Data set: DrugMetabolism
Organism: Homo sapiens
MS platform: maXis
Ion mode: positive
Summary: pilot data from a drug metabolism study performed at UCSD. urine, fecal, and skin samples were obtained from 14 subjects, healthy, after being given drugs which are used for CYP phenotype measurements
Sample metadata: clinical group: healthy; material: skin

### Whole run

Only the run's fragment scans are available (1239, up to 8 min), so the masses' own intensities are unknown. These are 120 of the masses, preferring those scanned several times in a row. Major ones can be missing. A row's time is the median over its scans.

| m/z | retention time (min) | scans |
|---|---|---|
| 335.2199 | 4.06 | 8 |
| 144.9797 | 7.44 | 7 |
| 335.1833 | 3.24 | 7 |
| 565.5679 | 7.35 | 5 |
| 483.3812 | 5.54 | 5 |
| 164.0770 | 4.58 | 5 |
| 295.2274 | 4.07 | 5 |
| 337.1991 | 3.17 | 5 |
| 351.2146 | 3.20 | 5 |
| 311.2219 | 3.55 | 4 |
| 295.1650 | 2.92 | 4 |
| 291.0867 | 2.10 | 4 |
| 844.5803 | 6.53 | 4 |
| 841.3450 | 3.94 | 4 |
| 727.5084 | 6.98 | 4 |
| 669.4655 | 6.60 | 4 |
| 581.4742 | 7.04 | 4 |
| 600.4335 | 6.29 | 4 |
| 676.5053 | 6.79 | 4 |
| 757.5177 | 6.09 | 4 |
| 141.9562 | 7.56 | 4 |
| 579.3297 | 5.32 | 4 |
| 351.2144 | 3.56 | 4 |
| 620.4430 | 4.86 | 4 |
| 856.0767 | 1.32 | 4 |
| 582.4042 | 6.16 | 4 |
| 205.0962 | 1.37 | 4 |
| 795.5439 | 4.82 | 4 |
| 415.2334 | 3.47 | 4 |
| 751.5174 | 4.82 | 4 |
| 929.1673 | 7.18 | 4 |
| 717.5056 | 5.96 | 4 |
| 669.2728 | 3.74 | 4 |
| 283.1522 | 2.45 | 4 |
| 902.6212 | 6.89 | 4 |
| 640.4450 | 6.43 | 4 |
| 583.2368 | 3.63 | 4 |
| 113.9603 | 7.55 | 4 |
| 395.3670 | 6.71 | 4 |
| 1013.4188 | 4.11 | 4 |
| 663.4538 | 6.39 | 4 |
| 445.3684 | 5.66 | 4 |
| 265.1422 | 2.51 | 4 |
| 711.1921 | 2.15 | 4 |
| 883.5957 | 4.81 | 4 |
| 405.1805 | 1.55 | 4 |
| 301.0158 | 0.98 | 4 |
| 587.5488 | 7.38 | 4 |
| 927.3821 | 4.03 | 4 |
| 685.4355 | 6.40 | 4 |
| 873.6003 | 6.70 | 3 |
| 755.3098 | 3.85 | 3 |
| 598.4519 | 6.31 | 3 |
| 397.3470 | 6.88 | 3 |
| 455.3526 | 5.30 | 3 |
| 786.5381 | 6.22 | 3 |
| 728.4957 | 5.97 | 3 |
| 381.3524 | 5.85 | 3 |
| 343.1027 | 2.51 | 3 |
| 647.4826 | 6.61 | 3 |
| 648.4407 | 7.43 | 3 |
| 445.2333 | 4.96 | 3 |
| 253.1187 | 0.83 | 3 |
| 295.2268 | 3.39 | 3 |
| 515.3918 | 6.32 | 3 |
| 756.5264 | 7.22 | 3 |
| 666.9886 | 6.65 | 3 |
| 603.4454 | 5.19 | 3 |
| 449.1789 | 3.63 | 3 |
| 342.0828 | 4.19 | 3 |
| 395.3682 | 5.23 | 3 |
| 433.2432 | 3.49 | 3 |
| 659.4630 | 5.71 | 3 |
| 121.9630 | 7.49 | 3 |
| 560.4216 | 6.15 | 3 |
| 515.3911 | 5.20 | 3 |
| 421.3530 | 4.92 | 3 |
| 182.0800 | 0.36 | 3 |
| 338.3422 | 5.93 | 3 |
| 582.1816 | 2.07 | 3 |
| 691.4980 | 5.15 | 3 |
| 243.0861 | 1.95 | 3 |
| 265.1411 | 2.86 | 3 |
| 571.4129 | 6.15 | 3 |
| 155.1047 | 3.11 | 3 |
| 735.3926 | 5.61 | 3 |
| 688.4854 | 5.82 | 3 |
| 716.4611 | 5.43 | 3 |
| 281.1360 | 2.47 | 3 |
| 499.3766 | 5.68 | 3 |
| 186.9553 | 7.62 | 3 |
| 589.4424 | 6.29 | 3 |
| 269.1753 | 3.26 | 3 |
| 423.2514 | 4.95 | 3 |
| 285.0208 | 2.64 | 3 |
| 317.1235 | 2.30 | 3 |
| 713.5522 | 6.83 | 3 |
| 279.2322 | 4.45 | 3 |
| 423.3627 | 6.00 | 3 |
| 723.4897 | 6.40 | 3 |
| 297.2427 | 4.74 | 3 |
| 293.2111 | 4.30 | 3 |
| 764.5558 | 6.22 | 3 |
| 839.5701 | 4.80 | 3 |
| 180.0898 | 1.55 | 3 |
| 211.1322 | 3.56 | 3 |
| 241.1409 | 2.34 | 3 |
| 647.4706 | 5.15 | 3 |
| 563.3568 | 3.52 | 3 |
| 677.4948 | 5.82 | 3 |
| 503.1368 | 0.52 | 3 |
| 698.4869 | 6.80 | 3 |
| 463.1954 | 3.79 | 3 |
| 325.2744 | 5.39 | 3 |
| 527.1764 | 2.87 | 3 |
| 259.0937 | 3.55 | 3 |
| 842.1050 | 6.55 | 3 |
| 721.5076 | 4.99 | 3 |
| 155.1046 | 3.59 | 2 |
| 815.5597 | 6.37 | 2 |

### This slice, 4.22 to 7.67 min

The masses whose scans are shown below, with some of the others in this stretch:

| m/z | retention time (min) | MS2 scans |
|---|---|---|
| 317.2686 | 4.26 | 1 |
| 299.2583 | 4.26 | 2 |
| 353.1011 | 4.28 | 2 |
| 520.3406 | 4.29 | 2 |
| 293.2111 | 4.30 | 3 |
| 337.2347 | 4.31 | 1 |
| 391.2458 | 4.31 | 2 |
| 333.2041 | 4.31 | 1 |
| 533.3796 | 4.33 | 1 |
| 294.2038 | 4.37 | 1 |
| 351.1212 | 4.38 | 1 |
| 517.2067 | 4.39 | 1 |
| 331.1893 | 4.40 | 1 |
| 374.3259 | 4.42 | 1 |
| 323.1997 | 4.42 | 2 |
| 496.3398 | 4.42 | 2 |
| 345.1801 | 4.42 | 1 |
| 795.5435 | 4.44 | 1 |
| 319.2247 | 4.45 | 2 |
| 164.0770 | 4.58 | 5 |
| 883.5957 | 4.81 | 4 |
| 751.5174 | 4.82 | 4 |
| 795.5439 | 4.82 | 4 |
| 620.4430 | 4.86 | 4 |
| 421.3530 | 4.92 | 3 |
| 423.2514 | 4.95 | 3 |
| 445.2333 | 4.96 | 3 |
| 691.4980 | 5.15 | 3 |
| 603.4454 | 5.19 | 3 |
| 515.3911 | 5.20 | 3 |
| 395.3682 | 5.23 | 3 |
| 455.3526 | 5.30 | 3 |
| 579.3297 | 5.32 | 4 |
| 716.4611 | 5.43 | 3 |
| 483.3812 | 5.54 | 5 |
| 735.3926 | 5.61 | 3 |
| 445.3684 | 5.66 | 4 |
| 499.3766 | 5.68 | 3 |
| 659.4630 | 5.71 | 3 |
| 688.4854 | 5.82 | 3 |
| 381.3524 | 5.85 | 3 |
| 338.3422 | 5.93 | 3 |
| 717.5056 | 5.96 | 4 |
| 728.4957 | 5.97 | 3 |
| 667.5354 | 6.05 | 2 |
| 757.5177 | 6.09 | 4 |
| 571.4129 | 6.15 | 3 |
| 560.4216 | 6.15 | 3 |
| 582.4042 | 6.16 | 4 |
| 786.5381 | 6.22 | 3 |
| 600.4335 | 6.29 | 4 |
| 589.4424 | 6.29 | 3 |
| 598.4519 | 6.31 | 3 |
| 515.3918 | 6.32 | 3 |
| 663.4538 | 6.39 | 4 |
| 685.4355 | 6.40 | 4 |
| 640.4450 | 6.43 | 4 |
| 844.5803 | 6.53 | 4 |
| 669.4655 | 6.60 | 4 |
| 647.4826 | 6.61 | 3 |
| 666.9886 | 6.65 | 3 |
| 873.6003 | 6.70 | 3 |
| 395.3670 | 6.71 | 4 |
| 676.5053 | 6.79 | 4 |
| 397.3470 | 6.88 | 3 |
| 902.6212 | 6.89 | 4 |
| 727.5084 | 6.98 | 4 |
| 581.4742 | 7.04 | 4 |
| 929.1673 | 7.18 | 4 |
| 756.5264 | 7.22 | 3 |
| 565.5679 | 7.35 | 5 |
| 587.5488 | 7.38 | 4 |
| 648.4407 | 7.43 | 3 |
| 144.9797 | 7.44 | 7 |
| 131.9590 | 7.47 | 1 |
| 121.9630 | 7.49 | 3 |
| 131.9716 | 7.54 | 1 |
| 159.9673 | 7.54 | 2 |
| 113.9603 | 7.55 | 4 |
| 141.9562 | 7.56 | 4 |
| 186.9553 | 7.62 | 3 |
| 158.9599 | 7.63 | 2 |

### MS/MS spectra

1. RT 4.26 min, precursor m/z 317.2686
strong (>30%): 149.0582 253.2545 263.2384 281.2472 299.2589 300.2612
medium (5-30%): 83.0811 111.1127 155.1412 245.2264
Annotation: C18H37O4+; most likely C18H36O4 as [M+H]+. No structure assigned. Much of the strong signal is not assigned to this ion.

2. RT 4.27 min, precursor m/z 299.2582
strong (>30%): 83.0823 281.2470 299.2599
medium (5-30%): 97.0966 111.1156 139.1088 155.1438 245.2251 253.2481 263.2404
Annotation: Appears at about the same time as scan 1, and the two masses fit one molecule, C18H36O4, as [M+H]+ there and [M+H-H2O]+ here. So this ion is probably C18H35O3+.

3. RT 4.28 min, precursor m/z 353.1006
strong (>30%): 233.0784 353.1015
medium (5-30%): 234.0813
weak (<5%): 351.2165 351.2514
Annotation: C18H18NaO6+; most likely C18H18O6 as [M+Na]+. No structure assigned. This scan alone may not settle the call. Confidence 0.91.
Ranked candidates for C18H18O6 [M+Na]+: 4-(2-hydroxybenzoyl)oxybutyl 2-hydroxybenzoate, O=C(OCCCCOC(=O)c1ccccc1O)c1ccccc1O (in silico): 14%; 3-(2-hydroxybenzoyl)oxybutyl 2-hydroxybenzoate, CC(CCOC(=O)c1ccccc1O)OC(=O)c1ccccc1O: 5%; none of these: 81%

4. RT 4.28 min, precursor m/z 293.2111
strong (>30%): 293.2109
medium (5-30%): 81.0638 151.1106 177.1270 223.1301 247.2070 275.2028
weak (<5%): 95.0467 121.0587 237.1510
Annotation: Ion formula C18H29O3+; adduct and structure open.

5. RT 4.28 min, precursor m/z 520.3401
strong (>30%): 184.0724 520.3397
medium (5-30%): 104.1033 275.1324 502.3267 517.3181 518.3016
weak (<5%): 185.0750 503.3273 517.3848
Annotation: Tentatively the lipid LPC 18:2 (C26H50NO7P, [M+H]+). Confidence 0.58.
Annotated peaks: 520.3397 = C26H51NO7P+ precursor; 502.3267 = C26H49NO6P+ (H2O lost); 184.0724 = C5H15NO4P+

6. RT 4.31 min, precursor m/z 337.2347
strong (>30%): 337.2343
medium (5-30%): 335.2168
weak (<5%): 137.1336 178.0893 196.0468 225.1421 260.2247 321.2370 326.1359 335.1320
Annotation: Tentative composition C18H34NaO4+. This scan alone may not settle the call.

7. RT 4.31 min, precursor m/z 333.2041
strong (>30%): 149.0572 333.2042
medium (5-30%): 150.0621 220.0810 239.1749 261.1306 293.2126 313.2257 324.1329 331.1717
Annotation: Tentative composition C20H29O4+. This scan alone may not settle the call.

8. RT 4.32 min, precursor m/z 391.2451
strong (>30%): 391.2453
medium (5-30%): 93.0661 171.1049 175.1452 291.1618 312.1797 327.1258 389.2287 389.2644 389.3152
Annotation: Tentative composition C21H36NaO5+. Another ion of the same compound would help confirm this.

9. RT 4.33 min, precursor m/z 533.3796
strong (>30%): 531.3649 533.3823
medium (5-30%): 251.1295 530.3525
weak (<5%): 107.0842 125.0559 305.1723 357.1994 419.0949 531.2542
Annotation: Candidate ion formulas, none certain: C27H53N2O8+, score 0.10.

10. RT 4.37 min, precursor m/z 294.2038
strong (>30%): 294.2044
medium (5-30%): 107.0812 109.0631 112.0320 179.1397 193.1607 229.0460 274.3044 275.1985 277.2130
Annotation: Ion formula C15H29NNaO3+; adduct and structure open. Another ion of the same compound would help confirm this.

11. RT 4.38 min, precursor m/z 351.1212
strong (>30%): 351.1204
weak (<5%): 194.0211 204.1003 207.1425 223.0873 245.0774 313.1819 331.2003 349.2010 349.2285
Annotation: Ion formula C19H20NaO5+; adduct and structure open. Another ion of the same compound would help confirm this.

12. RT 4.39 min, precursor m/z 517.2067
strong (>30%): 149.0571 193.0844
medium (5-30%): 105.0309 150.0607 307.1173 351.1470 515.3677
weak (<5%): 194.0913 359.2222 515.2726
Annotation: Tentative composition C27H33O10+. Much of the strong signal is not assigned to this ion.

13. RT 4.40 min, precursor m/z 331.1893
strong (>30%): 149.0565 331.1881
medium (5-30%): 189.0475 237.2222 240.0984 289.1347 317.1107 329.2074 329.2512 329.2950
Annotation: Tentative composition C20H27O4+. This scan alone may not settle the call.

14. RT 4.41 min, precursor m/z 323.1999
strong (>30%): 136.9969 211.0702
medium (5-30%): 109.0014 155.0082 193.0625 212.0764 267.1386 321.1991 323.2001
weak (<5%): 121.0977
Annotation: Tentative composition C15H32O5P+. This scan alone may not settle the call. Much of the strong signal is not assigned to this ion.

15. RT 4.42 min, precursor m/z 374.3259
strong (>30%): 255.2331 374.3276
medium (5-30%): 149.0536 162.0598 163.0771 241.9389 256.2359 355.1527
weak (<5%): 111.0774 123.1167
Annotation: Tentative composition C21H44NO4+. Confidence 0.57.
Annotated peaks: 374.3276 = C21H44NO4+ precursor; 255.2331 = C16H31O2+; 123.1167 = C9H15+

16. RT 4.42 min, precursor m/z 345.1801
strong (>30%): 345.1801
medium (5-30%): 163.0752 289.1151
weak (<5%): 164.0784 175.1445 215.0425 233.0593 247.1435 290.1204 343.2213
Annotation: C19H25N2O4+; most likely C19H24N2O4 as [M+H]+. No structure assigned. This scan alone may not settle the call. Confidence 0.73.
Annotated peaks: 345.1801 = C19H25N2O4+ precursor; 289.1151 = C15H17N2O4+ (C4H8 lost); 247.1435 = C14H19N2O2+ (C5H6O2 lost); 215.0425 = C11H7N2O3+; 175.1445 = C8H19N2O2+; 163.0752 = C10H11O2+

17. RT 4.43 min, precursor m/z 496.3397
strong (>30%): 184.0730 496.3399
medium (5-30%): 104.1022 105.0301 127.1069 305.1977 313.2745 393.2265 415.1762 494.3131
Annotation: Tentative composition C24H51NO7P+.

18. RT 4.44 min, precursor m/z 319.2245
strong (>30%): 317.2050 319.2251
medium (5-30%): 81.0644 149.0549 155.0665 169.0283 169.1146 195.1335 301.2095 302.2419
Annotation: Tentative composition C20H31O3+. This scan alone may not settle the call.

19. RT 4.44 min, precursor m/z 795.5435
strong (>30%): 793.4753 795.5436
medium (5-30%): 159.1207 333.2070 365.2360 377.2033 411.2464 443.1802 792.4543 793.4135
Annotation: Tentative composition C39H80NaO14+. Another ion of the same compound would help confirm this.

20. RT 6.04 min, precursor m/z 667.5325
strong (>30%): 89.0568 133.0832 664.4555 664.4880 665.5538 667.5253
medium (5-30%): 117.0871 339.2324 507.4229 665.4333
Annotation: Tentative composition C36H75O10+. This scan alone may not settle the call. Much of the strong signal is not assigned to this ion.

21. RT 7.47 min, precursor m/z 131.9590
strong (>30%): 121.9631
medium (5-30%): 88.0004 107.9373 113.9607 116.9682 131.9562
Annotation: Reads as inorganic or metal-containing ion. This scan alone may not settle the call. Confidence 0.78.

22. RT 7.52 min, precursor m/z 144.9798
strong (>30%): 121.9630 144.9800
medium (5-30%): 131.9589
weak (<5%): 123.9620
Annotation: Reads as inorganic or metal-containing ion. This scan alone may not settle the call. Confidence 0.72.

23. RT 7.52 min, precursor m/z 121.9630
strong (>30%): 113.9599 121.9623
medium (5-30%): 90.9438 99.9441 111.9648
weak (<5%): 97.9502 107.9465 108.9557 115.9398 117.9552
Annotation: Reads as inorganic or metal-containing ion. Confidence 0.80.

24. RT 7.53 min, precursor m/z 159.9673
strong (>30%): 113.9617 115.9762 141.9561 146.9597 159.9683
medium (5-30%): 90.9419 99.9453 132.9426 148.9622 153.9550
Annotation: Reads as inorganic or metal-containing ion. This scan alone may not settle the call. Confidence 0.78.

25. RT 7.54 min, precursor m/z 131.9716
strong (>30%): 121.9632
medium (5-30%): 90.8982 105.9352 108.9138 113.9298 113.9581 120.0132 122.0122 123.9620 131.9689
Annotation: Reads as inorganic or metal-containing ion. This scan alone may not settle the call. Confidence 0.77.

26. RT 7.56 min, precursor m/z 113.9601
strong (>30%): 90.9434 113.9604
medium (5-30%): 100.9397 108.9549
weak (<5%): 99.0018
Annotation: Reads as inorganic or metal-containing ion. Confidence 0.80.

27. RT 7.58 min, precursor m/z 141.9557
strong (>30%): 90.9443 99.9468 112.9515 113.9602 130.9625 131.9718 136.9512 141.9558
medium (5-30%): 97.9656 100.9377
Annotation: Reads as inorganic or metal-containing ion. Confidence 0.80.

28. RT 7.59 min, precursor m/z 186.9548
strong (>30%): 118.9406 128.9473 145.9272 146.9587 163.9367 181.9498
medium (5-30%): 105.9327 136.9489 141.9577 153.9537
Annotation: Reads as inorganic or metal-containing ion. Confidence 0.80.

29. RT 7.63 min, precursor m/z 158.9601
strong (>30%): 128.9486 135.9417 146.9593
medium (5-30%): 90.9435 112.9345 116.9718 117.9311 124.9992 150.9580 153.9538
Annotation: Reads as inorganic or metal-containing ion. Confidence 0.80.

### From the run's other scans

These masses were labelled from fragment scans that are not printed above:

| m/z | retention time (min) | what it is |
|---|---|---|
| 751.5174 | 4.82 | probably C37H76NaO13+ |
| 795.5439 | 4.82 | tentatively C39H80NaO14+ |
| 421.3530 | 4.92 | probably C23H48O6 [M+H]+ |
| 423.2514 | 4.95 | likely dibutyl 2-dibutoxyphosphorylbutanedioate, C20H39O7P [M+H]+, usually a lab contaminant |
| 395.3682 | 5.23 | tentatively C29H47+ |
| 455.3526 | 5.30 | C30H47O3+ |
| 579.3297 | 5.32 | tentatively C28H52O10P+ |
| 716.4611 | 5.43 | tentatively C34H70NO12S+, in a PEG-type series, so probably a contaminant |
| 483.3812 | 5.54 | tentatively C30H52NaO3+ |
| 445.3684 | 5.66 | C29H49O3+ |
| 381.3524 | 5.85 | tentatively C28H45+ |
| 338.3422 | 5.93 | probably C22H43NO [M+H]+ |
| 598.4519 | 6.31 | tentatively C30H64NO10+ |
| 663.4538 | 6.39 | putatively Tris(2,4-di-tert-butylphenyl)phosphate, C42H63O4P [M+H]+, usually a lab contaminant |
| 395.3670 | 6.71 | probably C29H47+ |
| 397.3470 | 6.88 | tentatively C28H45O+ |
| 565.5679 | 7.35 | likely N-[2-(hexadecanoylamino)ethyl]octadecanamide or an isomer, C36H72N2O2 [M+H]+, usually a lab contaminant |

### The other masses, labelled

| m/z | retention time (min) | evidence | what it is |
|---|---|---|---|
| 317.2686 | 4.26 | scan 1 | probably C18H36O4 [M+H]+ (the spectrum may be mixed) |
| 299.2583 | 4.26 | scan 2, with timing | probably [M+H-H2O]+ of the molecule that gives 317.2686 (C18H36O4) |
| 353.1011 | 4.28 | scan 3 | probably C18H18O6 [M+Na]+ |
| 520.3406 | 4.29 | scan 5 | tentatively LPC 18:2, C26H50NO7P [M+H]+ |
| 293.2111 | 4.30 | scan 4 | probably C18H29O3+ |
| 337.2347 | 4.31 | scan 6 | tentatively C18H34NaO4+ |
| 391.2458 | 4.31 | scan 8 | tentatively C21H36NaO5+ |
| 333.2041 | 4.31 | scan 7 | tentatively C20H29O4+ |
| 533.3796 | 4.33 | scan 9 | not assigned |
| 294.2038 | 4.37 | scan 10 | probably C15H29NNaO3+ |
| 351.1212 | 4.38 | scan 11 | probably C19H20NaO5+ |
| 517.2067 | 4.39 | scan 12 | tentatively C27H33O10+ (the spectrum may be mixed) |
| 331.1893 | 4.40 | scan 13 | tentatively C20H27O4+ |
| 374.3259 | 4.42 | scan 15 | tentatively C21H44NO4+ |
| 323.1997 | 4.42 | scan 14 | tentatively C15H32O5P+ (the spectrum may be mixed) |
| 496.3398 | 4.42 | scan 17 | tentatively C24H51NO7P+ |
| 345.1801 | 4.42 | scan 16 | probably C19H24N2O4 [M+H]+ |
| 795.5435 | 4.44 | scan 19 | tentatively C39H80NaO14+ |
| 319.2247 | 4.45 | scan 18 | tentatively C20H31O3+ |
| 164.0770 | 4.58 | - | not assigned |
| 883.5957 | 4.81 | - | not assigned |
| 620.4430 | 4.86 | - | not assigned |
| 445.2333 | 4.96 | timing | probably [M+Na]+ of the molecule that gives 423.2514 (likely dibutyl 2-dibutoxyphosphorylbutanedioate), usually a lab contaminant |
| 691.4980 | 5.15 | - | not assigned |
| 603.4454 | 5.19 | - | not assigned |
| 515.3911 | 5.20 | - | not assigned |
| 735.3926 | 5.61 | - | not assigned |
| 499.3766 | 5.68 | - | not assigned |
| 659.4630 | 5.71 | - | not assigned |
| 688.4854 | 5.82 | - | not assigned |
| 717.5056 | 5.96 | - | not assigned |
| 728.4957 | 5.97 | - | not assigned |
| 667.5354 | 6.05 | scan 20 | tentatively C36H75O10+ (the spectrum may be mixed) |
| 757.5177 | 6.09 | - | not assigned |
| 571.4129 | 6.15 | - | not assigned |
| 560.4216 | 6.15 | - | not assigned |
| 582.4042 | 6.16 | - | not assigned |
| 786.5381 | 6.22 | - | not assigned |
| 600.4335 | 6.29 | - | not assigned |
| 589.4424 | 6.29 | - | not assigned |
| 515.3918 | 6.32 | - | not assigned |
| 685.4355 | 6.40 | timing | probably [M+Na]+ of the molecule that gives 663.4538 (putatively Tris(2,4-di-tert-butylphenyl)phosphate), usually a lab contaminant |
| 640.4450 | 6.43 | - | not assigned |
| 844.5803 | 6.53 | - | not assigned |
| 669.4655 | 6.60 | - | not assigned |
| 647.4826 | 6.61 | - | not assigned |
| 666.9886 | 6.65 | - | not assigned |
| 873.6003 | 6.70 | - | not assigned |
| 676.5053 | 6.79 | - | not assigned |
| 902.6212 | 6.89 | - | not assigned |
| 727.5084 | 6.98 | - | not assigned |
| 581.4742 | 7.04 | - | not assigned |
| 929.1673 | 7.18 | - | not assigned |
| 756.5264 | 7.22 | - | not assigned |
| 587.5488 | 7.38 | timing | probably [M+Na]+ of the molecule that gives 565.5679 (likely N-[2-(hexadecanoylamino)ethyl]octadecanamide or an isomer), usually a lab contaminant |
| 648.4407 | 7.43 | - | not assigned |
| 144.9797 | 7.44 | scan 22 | probably an inorganic or metal-containing ion |
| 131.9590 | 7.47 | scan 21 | probably an inorganic or metal-containing ion |
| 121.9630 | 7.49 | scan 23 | probably an inorganic or metal-containing ion |
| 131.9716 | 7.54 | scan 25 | probably an inorganic or metal-containing ion |
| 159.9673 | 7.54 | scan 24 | probably an inorganic or metal-containing ion |
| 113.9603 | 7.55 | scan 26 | probably an inorganic or metal-containing ion |
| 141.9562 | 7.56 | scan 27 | probably an inorganic or metal-containing ion |
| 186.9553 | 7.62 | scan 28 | probably an inorganic or metal-containing ion |
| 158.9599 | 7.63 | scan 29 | probably an inorganic or metal-containing ion |

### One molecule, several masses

- At 4.26 min, 2 masses probably come from one molecule, C18H36O4: 317.2686 [M+H]+ and 299.2583 [M+H-H2O]+.
- At 4.95 min, 2 masses probably come from one molecule, likely dibutyl 2-dibutoxyphosphorylbutanedioate (C20H39O7P), usually a lab contaminant: 423.2514 [M+H]+ and 445.2333 [M+Na]+.
- At 6.39 min, 2 masses probably come from one molecule, putatively Tris(2,4-di-tert-butylphenyl)phosphate (C42H63O4P), usually a lab contaminant: 663.4538 [M+H]+ and 685.4355 [M+Na]+.
- At 7.35 min, 2 masses probably come from one molecule, likely N-[2-(hexadecanoylamino)ethyl]octadecanamide or an isomer (C36H72N2O2), usually a lab contaminant: 565.5679 [M+H]+ and 587.5488 [M+Na]+.